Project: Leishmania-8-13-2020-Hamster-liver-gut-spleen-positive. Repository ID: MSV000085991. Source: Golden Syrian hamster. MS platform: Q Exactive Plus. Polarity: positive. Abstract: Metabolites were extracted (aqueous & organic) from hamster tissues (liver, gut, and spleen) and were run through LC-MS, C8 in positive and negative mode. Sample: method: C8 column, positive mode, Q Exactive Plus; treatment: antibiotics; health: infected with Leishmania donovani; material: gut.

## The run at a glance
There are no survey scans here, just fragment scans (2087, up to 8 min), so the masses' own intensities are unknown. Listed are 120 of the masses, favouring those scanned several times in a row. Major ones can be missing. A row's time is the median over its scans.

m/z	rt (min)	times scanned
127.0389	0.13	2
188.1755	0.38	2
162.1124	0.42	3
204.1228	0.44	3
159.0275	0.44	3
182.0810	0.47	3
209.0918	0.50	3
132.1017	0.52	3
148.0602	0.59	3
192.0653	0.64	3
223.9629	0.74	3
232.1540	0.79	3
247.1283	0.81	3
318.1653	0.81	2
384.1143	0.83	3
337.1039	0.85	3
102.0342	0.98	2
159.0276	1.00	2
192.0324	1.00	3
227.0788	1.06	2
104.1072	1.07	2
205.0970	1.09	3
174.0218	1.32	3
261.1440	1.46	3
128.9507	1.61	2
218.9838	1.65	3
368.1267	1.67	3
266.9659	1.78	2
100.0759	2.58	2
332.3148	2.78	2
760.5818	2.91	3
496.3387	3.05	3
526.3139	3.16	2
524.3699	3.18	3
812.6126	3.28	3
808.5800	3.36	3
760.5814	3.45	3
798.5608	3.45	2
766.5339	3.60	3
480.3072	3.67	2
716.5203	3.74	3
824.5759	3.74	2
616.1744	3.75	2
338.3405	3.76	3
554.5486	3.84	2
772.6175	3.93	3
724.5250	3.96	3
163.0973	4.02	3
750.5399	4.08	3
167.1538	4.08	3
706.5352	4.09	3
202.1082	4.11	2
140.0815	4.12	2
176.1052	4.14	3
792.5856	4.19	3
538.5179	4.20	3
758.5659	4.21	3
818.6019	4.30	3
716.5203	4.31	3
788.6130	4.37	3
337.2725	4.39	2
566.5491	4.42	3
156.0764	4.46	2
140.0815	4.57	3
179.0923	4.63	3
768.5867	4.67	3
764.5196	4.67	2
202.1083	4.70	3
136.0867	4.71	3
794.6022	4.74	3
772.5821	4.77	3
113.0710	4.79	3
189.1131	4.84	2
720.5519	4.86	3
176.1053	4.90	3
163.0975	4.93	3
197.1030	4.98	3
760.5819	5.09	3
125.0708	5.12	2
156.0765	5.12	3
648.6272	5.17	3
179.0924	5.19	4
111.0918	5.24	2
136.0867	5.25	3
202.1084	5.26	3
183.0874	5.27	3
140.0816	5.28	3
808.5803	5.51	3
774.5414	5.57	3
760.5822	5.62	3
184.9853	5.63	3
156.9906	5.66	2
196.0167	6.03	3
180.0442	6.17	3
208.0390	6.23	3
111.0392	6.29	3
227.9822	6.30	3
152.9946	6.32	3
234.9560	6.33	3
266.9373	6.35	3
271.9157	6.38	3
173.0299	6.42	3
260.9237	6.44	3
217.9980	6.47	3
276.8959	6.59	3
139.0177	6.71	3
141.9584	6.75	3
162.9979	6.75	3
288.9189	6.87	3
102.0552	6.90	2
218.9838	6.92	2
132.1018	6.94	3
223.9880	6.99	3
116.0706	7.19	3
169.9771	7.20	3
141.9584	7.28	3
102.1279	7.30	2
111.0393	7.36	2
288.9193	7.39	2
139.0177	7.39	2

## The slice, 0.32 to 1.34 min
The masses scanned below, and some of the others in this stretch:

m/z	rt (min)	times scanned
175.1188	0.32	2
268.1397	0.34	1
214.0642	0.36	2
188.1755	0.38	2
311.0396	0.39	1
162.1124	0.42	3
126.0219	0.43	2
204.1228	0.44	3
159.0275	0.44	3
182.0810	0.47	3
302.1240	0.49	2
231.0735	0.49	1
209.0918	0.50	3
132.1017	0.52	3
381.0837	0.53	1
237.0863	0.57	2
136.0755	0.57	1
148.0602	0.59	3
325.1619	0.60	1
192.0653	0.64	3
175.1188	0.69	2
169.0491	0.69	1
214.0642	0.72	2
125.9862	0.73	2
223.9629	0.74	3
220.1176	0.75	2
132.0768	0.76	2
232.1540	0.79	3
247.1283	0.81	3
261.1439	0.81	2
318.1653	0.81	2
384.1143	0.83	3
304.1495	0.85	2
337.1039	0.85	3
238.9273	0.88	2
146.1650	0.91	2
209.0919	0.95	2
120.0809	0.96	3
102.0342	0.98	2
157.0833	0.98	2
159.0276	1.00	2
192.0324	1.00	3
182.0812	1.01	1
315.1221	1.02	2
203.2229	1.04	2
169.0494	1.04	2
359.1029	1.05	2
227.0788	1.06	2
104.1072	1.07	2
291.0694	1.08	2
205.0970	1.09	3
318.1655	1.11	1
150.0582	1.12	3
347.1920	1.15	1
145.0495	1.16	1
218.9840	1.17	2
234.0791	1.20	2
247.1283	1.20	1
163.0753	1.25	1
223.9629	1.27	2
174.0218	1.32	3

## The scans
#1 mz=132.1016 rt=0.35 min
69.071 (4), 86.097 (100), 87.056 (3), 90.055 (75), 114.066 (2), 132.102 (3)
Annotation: Tentatively Leucine, CC(C)CC(N)C(=O)O or a related isomer (C6H13NO2, [M+H]+). Estimated probability 0.55. Class: Carboxylic acids and derivatives.
Fragment ions: 132.102 = C6H14NO2+ precursor; 90.055 = C3H8NO2+ (loss of C3H6); 86.097 = C5H12N+ (loss of CH2O2)

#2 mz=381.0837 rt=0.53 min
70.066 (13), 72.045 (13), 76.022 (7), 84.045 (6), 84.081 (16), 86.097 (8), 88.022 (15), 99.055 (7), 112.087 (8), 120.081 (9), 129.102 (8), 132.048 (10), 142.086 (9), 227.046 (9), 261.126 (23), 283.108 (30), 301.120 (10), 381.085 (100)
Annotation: [M+Na]+ of C11H23N2O7PS, probably Phosphopantetheine, CC(C)(COP(=O)(O)O)C(O)C(=O)NCCC(=O)NCCS. Estimated probability 0.71. Class: Organic phosphoric acids and derivatives.
Fragment ions: 381.085 = C11H23N2NaO7PS+ precursor; 301.120 = C11H22N2NaO4S+ (loss of HPO3); 283.108 = C11H20N2NaO3S+ (loss of H3PO4); 261.126 = C9H22N2NaO3S+; 142.086 = C7H12NO2+; 132.048 = C5H10NOS+ (*CCC(=O)NCCS); 129.102 = C6H13N2O+; 120.081 = C8H10N+; 99.055 = C4H7N2O+; 88.022 = C3H6NS+; 86.097 = C5H12N+; 84.081 = C5H10N+; 84.045 = C4H6NO+; 76.022 = C2H6NS+; 72.045 = C3H6NO+; 70.066 = C4H8N+
Chance of each structure for C11H23N2O7PS [M+Na]+: Phosphopantetheine, CC(C)(COP(=O)(O)O)C(O)C(=O)NCCC(=O)NCCS, p=0.71; 4'-Phosphopantetheine, CC(C)(COO[PH](=O)O)C(O)C(=O)NCCC(=O)NCCS, p=0.05; other, p=0.24

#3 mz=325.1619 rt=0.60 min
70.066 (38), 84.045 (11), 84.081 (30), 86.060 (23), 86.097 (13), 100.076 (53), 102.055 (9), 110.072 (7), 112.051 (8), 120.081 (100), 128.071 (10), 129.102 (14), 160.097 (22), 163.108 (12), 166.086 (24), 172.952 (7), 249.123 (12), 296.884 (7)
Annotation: Small ions: 163.108 C6H15N2O3+, 120.081 C8H10N+, 112.051 C4H6N3O+, 110.072 C5H8N3+, 102.055 C4H8NO2+, 100.076 C5H10NO+, 86.097 C5H12N+, 86.060 C4H8NO+, 84.081 C5H10N+, 84.045 C4H6NO+, 70.066 C4H8N+. Possible markers: 120.081 (phenylalanine immonium), 84.081 (lysine or pipecolate immonium), 70.066 (proline immonium).

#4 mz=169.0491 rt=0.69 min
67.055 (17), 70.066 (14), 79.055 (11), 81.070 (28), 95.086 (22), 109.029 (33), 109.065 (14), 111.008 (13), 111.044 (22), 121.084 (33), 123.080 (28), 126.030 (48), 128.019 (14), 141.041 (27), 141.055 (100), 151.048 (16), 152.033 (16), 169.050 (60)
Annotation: Mass differences fit CO to 141.055, C2H4O2 to 109.029. Small ions: 111.044 C6H7O2+, 111.008 C5H3O3+, 109.065 C7H9O+, 109.029 C6H5O2+, 81.070 C6H9+, 79.055 C6H7+, 67.055 C5H7+.

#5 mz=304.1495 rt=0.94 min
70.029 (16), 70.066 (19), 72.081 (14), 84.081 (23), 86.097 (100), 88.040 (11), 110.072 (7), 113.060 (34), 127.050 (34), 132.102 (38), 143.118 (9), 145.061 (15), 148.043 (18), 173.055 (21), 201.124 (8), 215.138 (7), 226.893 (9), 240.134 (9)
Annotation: C12H22N3O6+; most likely C12H21N3O6 as [M+H]+. No structure assigned. Estimated probability 0.96.
Fragment ions: 240.134 = C11H18N3O3+ (loss of CH2O2 + H2O); 201.124 = C9H17N2O3+; 173.055 = C6H9N2O4+; 145.061 = C5H9N2O3+; 143.118 = C7H15N2O+; 132.102 = C6H14NO2+; 127.050 = C5H7N2O2+; 113.060 = C6H9O2+; 110.072 = C5H8N3+; 88.040 = C3H6NO2+; 86.097 = C5H12N+; 84.081 = C5H10N+; 72.081 = C4H10N+; 70.066 = C4H8N+; 70.029 = C3H4NO+
Chance of each structure for C12H21N3O6 [M+H]+: Asp-Gly-Leu, CC(C)CC(NC(=O)CNC(=O)C(N)CC(=O)O)C(=O)O, p=0.16; Asp-Gly-Ile, CCC(C)C(NC(=O)CNC(=O)C(N)CC(=O)O)C(=O)O, p=0.13; other, p=0.71

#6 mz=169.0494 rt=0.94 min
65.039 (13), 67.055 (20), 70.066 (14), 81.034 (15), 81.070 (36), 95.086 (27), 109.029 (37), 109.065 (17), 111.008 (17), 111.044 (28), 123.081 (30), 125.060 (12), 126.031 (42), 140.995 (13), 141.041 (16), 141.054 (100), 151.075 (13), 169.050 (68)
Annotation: The ion is best explained as C8H9O4+.
Fragment ions: 169.050 = C8H9O4+ precursor; 141.054 = C7H9O3+ (loss of CO); 126.031 = C6H6O3+•; 125.060 = C7H9O2+ (loss of CO2); 111.044 = C6H7O2+ (loss of C2H2O2); 111.008 = C5H3O3+ (loss of C3H6O); 109.029 = C6H5O2+ (loss of C2H4O2); 81.070 = C6H9+ (loss of C2O4); 81.034 = C5H5O+ (loss of C3H4O3); 67.055 = C5H7+; 65.039 = C5H5+

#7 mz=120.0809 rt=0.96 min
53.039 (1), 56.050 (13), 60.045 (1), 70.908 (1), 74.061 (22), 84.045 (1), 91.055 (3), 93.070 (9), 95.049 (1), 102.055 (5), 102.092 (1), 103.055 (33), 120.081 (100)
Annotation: The ion is C8H10N+. Possibly formed in the source. Estimated probability 1.00.
Fragment ions: 120.081 = C8H10N+ precursor; 103.055 = C8H7+ (loss of NH3); 93.070 = C7H9+ (loss of HCN); 91.055 = C7H7+ (loss of CH3N); 56.050 = C3H6N+ (loss of C5H4)

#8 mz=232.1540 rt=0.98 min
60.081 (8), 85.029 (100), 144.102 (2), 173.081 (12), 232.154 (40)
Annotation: Level 3: CAR 4:0 | C11H21NO4 | [M+H]+. Branching and the place of the chain on the backbone are not determined.
Fragment ions: 232.154 = C11H22NO4+ precursor; 173.081 = C8H13O4+ (loss of C3H9N); 85.029 = C4H5O2+; 60.081 = C3H10N+

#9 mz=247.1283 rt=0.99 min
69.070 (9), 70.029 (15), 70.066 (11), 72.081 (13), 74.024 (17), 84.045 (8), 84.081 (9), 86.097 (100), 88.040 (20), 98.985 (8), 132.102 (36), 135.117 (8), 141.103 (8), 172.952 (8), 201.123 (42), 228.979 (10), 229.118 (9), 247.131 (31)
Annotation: C10H19N2O5+; most likely C10H18N2O5 as [M+H]+. No structure assigned. Estimated probability 0.98. Class: Carboxylic acids and derivatives.
Fragment ions: 247.131 = C10H19N2O5+ precursor; 229.118 = C10H17N2O4+ (loss of H2O); 201.123 = C9H17N2O3+ (loss of CH2O2); 141.103 = C7H13N2O+; 132.102 = C6H14NO2+; 88.040 = C3H6NO2+; 86.097 = C5H12N+; 84.081 = C5H10N+; 84.045 = C4H6NO+; 74.024 = C2H4NO2+; 72.081 = C4H10N+; 70.066 = C4H8N+; 70.029 = C3H4NO+; 69.070 = C5H9+
Chance of each structure for C10H18N2O5 [M+H]+: Asp-Ile, CCC(C)C(NC(=O)C(N)CC(=O)O)C(=O)O, p=0.24; aspartylleucine, CC(C)CC(NC(=O)C(N)CC(=O)O)C(=O)O, p=0.12; other, p=0.64

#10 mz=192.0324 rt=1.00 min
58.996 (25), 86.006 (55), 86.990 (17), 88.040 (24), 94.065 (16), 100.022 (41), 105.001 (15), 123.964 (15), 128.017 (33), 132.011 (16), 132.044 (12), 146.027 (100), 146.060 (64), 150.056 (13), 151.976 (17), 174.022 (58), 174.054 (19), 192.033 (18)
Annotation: C6H10NO4S+; most likely C6H9NO4S as [M+H]+. No structure assigned. Estimated probability 0.91. Class: Carboxylic acids and derivatives.
Fragment ions: 192.033 = C6H10NO4S+ precursor; 174.022 = C6H8NO3S+ (loss of H2O); 146.027 = C5H8NO2S+ (loss of CH2O2); 132.011 = C4H6NO2S+ (loss of C2H4O2); 128.017 = C5H6NOS+ (loss of CH2O2 + H2O); 105.001 = C3H5O2S+ (loss of C3H5NO2); 100.022 = C4H6NS+ (loss of C2H4O4); 94.065 = C6H8N+ (loss of H2O4S); 88.040 = C3H6NO2+; 86.990 = C3H3OS+; 86.006 = C3H4NS+; 58.996 = C2H3S+
Chance of each structure for C6H9NO4S [M+H]+: 2-(carboxymethyl)-1,3-thiazolidine-4-carboxylic acid, O=C(O)CC1NC(C(=O)O)CS1, p=0.19; 2-methyl-1,3-thiazolidine-2,4-dicarboxylic acid, CC1(C(=O)O)NC(C(=O)O)CS1, p=0.03; other, p=0.78

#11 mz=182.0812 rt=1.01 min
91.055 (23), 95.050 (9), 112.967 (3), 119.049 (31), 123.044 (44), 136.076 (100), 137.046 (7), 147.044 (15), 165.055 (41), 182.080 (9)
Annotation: The ion is C9H12NO3+. Estimated probability 1.00. Class: Carboxylic acids and derivatives.
Fragment ions: 182.080 = C9H12NO3+ precursor; 165.055 = C9H9O3+ (loss of NH3); 147.044 = C9H7O2+ (loss of H2O + NH3); 136.076 = C8H10NO+ (loss of CH2O2); 123.044 = C7H7O2+ (loss of C2H5NO); 119.049 = C8H7O+ (loss of CH5NO2); 95.050 = C6H7O+ (loss of C3H5NO2); 91.055 = C7H7+ (loss of C2H5NO3)

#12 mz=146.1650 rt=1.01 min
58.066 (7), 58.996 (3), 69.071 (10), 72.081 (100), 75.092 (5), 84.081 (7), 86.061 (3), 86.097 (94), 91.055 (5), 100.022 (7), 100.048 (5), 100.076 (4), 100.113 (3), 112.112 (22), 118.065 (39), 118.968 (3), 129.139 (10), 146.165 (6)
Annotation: Best structure, with high confidence: spermidine, NCCCCNCCCN (C7H19N3, [M+H]+). Estimated probability 0.97. Class: Organonitrogen compounds.
Fragment ions: 146.165 = C7H20N3+ precursor; 129.139 = C7H17N2+ (loss of NH3); 86.097 = C5H12N+ (loss of C2H8N2); 75.092 = C3H11N2+ (loss of C4H9N); 72.081 = C4H10N+ (*CCCCN); 69.071 = C5H9+; 58.066 = C3H8N+ (loss of C4H12N2)
Chance of each structure for C7H19N3 [M+H]+: spermidine, NCCCCNCCCN, p=0.97; other, p=0.03

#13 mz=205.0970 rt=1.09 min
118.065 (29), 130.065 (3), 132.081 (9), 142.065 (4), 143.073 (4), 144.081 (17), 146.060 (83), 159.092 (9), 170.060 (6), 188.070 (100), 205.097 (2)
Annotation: Putatively Tryptophan (C11H12N2O2, [M+H]+): NC(Cc1c[nH]c2ccccc12)C(=O)O Alternative with the same formula: O=C(O)CNCc1c[nH]c2ccccc12. Class: Organoheterocyclic compounds / Indoles and derivatives.
Fragment ions: 205.097 = C11H13N2O2+ precursor; 188.070 = C11H10NO2+ (loss of NH3); 170.060 = C11H8NO+ (loss of H2O + NH3); 159.092 = C10H11N2+ (loss of CH2O2); 146.060 = C9H8NO+ (loss of C2H5NO); 144.081 = C10H10N+ (loss of CH3NO2); 142.065 = C10H8N+ (loss of CH5NO2); 132.081 = C9H10N+ (loss of C2H3NO2); 130.065 = C9H8N+ (loss of C2H5NO2); 118.065 = C8H8N+ (loss of C3H5NO2)

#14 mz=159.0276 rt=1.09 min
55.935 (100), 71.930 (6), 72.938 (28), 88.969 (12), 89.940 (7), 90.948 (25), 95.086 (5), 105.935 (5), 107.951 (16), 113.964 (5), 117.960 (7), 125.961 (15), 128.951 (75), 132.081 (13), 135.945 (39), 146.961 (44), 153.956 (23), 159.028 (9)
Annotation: Likely inorganic or metal-containing ion. Estimated probability 0.80.

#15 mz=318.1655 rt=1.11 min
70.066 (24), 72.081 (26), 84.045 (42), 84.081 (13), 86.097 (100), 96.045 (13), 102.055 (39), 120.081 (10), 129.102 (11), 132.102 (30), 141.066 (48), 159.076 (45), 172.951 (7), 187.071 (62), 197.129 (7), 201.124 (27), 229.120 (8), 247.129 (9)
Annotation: C13H24N3O6+; most likely C13H23N3O6 as [M+H]+. No structure assigned. Estimated probability 0.97.
Fragment ions: 247.129 = C10H19N2O5+ (loss of C3H5NO); 229.120 = C10H17N2O4+ (loss of C3H7NO2); 201.124 = C9H17N2O3+; 197.129 = C10H17N2O2+; 187.071 = C7H11N2O4+; 159.076 = C6H11N2O3+; 141.066 = C6H9N2O2+; 132.102 = C6H14NO2+; 129.102 = C6H13N2O+; 120.081 = C8H10N+; 102.055 = C4H8NO2+; 96.045 = C5H6NO+; 86.097 = C5H12N+; 84.081 = C5H10N+; 84.045 = C4H6NO+; 72.081 = C4H10N+; 70.066 = C4H8N+
Chance of each structure for C13H23N3O6 [M+H]+: Glu-Gly-Ile, CCC(C)C(NC(=O)CNC(=O)C(N)CCC(=O)O)C(=O)O, p=0.09; Glu-Gly-Leu, CC(C)CC(NC(=O)CNC(=O)C(N)CCC(=O)O)C(=O)O, p=0.04; Gly-Glu-Ile, CCC(C)C(NC(=O)C(CCC(=O)O)NC(=O)CN)C(=O)O, p=0.04; Gly-Glu-Leu, CC(C)CC(NC(=O)C(CCC(=O)O)NC(=O)CN)C(=O)O, p=0.03; other, p=0.80

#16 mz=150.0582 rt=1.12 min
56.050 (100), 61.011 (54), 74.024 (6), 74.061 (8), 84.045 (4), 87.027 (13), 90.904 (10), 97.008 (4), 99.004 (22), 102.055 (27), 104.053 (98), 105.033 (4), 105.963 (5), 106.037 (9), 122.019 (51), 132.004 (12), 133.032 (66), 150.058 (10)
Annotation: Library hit: Methionine; C5H11NO2S; [M+H]+; CSCCC(N)C(=O)O. Stereochemistry is not determined.
Fragment ions: 150.058 = C5H12NO2S+ precursor; 133.032 = C5H9O2S+ (loss of NH3); 104.053 = C4H10NS+ (loss of CH2O2); 102.055 = C4H8NO2+ (loss of CH4S); 87.027 = C4H7S+ (loss of CH5NO2); 84.045 = C4H6NO+; 74.061 = C3H8NO+ (loss of C2H4OS); 74.024 = C2H4NO2+ (loss of C3H8S); 61.011 = C2H5S+ (loss of C3H7NO2); 56.050 = C3H6N+ (loss of C2H6O2S)

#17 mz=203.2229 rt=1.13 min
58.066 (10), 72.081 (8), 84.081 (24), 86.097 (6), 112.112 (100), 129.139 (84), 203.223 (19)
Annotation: [M+H]+ of Spermine (C10H26N4); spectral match. C(CCCNCCCN)NCCCN. Compound class: Organic nitrogen compounds > Organonitrogen compounds.
Fragment ions: 203.223 = C10H27N4+ precursor; 129.139 = C7H17N2+ (*CCCCNCCCN); 84.081 = C5H10N+; 72.081 = C4H10N+; 58.066 = C3H8N+

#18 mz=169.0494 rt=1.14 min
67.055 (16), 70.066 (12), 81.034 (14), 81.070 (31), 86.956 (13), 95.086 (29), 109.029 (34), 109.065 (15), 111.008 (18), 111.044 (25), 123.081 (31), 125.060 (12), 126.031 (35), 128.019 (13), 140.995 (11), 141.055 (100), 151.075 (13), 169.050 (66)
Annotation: Level 4: C8H9O4+.
Fragment ions: 169.050 = C8H9O4+ precursor; 141.055 = C7H9O3+ (loss of CO); 126.031 = C6H6O3+•; 125.060 = C7H9O2+ (loss of CO2); 111.044 = C6H7O2+ (loss of C2H2O2); 111.008 = C5H3O3+ (loss of C3H6O); 109.029 = C6H5O2+ (loss of C2H4O2); 81.070 = C6H9+ (loss of C2O4); 81.034 = C5H5O+ (loss of C3H4O3); 67.055 = C5H7+

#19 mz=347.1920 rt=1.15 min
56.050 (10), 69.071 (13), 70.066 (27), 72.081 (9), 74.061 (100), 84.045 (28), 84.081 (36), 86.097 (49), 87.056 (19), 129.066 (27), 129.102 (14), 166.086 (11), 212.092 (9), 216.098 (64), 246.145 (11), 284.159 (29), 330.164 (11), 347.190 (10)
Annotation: Tentatively Thr-Asn-Ile, CCC(C)C(NC(=O)C(CC(N)=O)NC(=O)C(N)C(C)O)C(=O)O or a related isomer (C14H26N4O6, [M+H]+). Estimated probability 0.52.
Fragment ions: 347.190 = C14H27N4O6+ precursor; 246.145 = C10H20N3O4+; 216.098 = C8H14N3O4+; 212.092 = C10H14NO4+; 166.086 = C9H12NO2+; 129.102 = C6H13N2O+; 129.066 = C5H9N2O2+; 87.056 = C3H7N2O+; 86.097 = C5H12N+; 84.081 = C5H10N+; 84.045 = C4H6NO+; 74.061 = C3H8NO+; 72.081 = C4H10N+; 70.066 = C4H8N+; 69.071 = C5H9+; 56.050 = C3H6N+
Chance of each structure for C14H26N4O6 [M+H]+: Thr-Asn-Ile, CCC(C)C(NC(=O)C(CC(N)=O)NC(=O)C(N)C(C)O)C(=O)O, p=0.39; Thr-Asn-Leu, CC(C)CC(NC(=O)C(CC(N)=O)NC(=O)C(N)C(C)O)C(=O)O, p=0.09; other, p=0.52

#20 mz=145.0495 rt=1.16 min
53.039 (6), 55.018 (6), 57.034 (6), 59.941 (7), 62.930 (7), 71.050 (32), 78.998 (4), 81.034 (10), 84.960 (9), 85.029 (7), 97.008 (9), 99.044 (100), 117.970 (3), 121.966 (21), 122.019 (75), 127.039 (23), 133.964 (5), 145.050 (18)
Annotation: The ion is C6H9O4+. Estimated probability 1.00.
Fragment ions: 145.050 = C6H9O4+ precursor; 127.039 = C6H7O3+ (loss of H2O); 99.044 = C5H7O2+ (loss of CH2O2); 85.029 = C4H5O2+ (loss of C2H4O2); 81.034 = C5H5O+ (loss of CH2O2 + H2O); 71.050 = C4H7O+ (loss of C2H2O3); 57.034 = C3H5O+ (loss of C3H4O3); 55.018 = C3H3O+ (loss of C3H6O3); 53.039 = C4H5+ (loss of C2H4O4)

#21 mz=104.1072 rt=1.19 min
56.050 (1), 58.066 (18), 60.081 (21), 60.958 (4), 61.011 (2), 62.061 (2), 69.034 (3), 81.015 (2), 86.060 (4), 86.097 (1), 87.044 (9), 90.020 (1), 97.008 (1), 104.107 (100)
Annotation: The ion is C5H14NO+. Estimated probability 0.98. Class: Organonitrogen compounds.
Fragment ions: 104.107 = C5H14NO+ precursor; 86.097 = C5H12N+ (loss of H2O); 62.061 = C2H8NO+ (loss of C3H6); 60.081 = C3H10N+ (loss of C2H4O); 58.066 = C3H8N+ (loss of C2H6O); 56.050 = C3H6N+

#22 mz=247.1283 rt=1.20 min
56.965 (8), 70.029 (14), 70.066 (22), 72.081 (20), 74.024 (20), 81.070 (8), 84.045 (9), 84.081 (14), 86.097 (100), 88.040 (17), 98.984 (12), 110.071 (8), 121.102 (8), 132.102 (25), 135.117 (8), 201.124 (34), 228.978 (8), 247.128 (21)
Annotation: C10H19N2O5+; most likely C10H18N2O5 as [M+H]+. No structure assigned. Estimated probability 0.97.
Fragment ions: 247.128 = C10H19N2O5+ precursor; 201.124 = C9H17N2O3+ (loss of CH2O2); 132.102 = C6H14NO2+; 121.102 = C9H13+; 88.040 = C3H6NO2+; 86.097 = C5H12N+; 84.081 = C5H10N+; 84.045 = C4H6NO+; 81.070 = C6H9+; 74.024 = C2H4NO2+; 72.081 = C4H10N+; 70.066 = C4H8N+; 70.029 = C3H4NO+
Chance of each structure for C10H18N2O5 [M+H]+: beta-Aspartylleucine, CC(C)CC(NC(=O)CC(N)C(=O)O)C(=O)O, p=0.08; beta-Asp-Ile, CCC(C)C(NC(=O)CC(N)C(=O)O)C(=O)O, p=0.05; CC(C)CC(N)C(=O)OC(=O)CC(N)C(=O)O, p=0.04; Asp-Ile, CCC(C)C(NC(=O)C(N)CC(=O)O)C(=O)O, p=0.04; Leu-Asp, CC(C)CC(N)C(=O)NC(CC(=O)O)C(=O)O, p=0.04; other, p=0.75

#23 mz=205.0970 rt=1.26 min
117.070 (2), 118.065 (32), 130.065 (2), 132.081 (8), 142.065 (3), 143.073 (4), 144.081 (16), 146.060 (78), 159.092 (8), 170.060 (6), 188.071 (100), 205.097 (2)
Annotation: [M+H]+, C11H12N2O2, NC(Cc1c[nH]c2ccccc12)C(=O)O, Tryptophan [level 2] Alternative with the same formula: O=C(O)CNCc1c[nH]c2ccccc12. Class: Indoles and derivatives.
Fragment ions: 205.097 = C11H13N2O2+ precursor; 188.071 = C11H10NO2+ (loss of NH3); 170.060 = C11H8NO+ (loss of H2O + NH3); 159.092 = C10H11N2+ (loss of CH2O2); 146.060 = C9H8NO+ (loss of C2H5NO); 144.081 = C10H10N+ (loss of CH3NO2); 142.065 = C10H8N+ (loss of CH5NO2); 132.081 = C9H10N+ (loss of C2H3NO2); 130.065 = C9H8N+ (loss of C2H5NO2); 118.065 = C8H8N+ (loss of C3H5NO2); 117.070 = C9H9+ (loss of C2H4N2O2)

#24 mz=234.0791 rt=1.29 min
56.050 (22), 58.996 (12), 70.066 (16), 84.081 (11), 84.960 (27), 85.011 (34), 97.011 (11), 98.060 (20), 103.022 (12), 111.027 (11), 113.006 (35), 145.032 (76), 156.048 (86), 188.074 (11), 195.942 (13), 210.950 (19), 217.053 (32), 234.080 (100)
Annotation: The ion is C9H16NO4S+. Estimated probability 0.98. Class: Carboxylic acids and derivatives.
Fragment ions: 234.080 = C9H16NO4S+ precursor; 217.053 = C9H13O4S+ (loss of NH3); 188.074 = C8H14NO2S+ (loss of CH2O2); 156.048 = C7H10NOS+ (loss of C2H6O3); 145.032 = C6H9O2S+ (loss of C3H7NO2); 113.006 = C5H5OS+; 111.027 = C6H7S+; 103.022 = C4H7OS+; 98.060 = C5H8NO+; 97.011 = C5H5S+; 85.011 = C4H5S+; 84.081 = C5H10N+; 70.066 = C4H8N+; 58.996 = C2H3S+; 56.050 = C3H6N+

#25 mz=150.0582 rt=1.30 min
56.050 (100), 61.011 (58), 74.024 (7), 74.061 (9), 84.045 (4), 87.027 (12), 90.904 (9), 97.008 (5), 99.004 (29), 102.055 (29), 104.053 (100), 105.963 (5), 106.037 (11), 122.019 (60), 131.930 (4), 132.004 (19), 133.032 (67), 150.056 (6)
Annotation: Formula C5H11NO2S, ion [M+H]+. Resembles Methionine (NC(CCSC)C(=O)O) but not peak for peak; possibly an isomer.
Fragment ions: 133.032 = C5H9O2S+ (loss of NH3); 104.053 = C4H10NS+ (loss of CH2O2); 102.055 = C4H8NO2+ (loss of CH4S); 87.027 = C4H7S+ (loss of CH5NO2); 84.045 = C4H6NO+; 74.061 = C3H8NO+ (loss of C2H4OS); 74.024 = C2H4NO2+ (loss of C3H8S); 61.011 = C2H5S+ (loss of C3H7NO2); 56.050 = C3H6N+ (loss of C2H6O2S)

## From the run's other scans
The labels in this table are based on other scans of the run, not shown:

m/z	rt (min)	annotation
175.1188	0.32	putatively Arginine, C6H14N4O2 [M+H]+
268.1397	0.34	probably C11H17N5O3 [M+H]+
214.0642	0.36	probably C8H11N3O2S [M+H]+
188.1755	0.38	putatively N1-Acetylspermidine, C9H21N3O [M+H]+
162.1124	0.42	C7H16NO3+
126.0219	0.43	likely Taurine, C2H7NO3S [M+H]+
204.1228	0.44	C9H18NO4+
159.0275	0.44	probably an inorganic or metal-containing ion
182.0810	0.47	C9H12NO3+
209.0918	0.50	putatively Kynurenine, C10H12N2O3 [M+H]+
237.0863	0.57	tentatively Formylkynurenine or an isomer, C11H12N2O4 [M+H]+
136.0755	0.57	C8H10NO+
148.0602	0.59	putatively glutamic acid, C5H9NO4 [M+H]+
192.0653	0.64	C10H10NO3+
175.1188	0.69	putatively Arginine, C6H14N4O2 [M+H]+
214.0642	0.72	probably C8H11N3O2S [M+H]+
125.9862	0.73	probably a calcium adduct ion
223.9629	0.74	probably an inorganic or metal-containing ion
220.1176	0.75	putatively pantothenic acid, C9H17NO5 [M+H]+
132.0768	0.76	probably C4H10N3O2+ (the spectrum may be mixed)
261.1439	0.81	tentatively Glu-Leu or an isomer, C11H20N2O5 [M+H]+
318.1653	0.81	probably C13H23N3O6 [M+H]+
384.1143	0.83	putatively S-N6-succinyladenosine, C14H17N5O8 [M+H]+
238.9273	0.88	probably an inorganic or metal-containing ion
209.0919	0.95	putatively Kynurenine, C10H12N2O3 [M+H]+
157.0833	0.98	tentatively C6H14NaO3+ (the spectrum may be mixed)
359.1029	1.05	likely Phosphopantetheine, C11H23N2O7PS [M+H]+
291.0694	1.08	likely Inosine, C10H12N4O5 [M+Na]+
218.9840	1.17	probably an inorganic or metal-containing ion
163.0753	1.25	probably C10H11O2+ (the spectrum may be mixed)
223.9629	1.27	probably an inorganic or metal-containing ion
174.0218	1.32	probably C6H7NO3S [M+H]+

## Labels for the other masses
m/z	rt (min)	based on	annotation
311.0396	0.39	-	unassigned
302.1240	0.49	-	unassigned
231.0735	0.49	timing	probably [M+Na]+ of the molecule that gives 209.0918 (putatively Kynurenine)
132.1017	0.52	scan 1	tentatively Leucine or an isomer, C6H13NO2 [M+H]+
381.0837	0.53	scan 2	likely Phosphopantetheine, C11H23N2O7PS [M+Na]+
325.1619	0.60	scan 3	unassigned
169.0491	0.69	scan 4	unassigned
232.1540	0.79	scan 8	CAR 4:0, C11H21NO4 [M+H]+
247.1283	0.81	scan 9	probably C10H18N2O5 [M+H]+
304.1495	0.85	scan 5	probably C12H21N3O6 [M+H]+
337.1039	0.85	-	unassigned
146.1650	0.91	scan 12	spermidine, C7H19N3 [M+H]+
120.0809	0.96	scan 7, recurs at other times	C8H10N+ (perhaps background, or a peak's tail)
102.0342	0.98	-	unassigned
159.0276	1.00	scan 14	probably an inorganic or metal-containing ion
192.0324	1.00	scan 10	probably C6H9NO4S [M+H]+
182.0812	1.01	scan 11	C9H12NO3+
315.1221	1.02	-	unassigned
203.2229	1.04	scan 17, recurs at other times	putatively Spermine, C10H26N4 [M+H]+ (perhaps background, or a peak's tail)
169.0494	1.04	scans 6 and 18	C8H9O4+
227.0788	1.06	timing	probably [M+Na]+ of the molecule that gives 205.0970 (putatively Tryptophan or an isomer)
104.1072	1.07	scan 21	C5H14NO+
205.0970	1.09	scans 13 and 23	putatively Tryptophan or an isomer, C11H12N2O2 [M+H]+
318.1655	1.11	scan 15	probably C13H23N3O6 [M+H]+
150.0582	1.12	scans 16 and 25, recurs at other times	putatively Methionine, C5H11NO2S [M+H]+ (perhaps background, or a peak's tail)
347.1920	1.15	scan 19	tentatively Thr-Asn-Ile or an isomer, C14H26N4O6 [M+H]+
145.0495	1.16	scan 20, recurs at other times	C6H9O4+ (perhaps background, or a peak's tail)
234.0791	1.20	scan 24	C9H16NO4S+
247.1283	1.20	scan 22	probably C10H18N2O5 [M+H]+

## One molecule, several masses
- At 0.50 min, 2 masses probably come from one molecule, putatively Kynurenine (C10H12N2O3): 209.0918 [M+H]+ and 231.0735 [M+Na]+.
- At 1.09 min, 2 masses probably come from one molecule, putatively Tryptophan or an isomer (C11H12N2O2): 205.0970 [M+H]+ and 227.0788 [M+Na]+.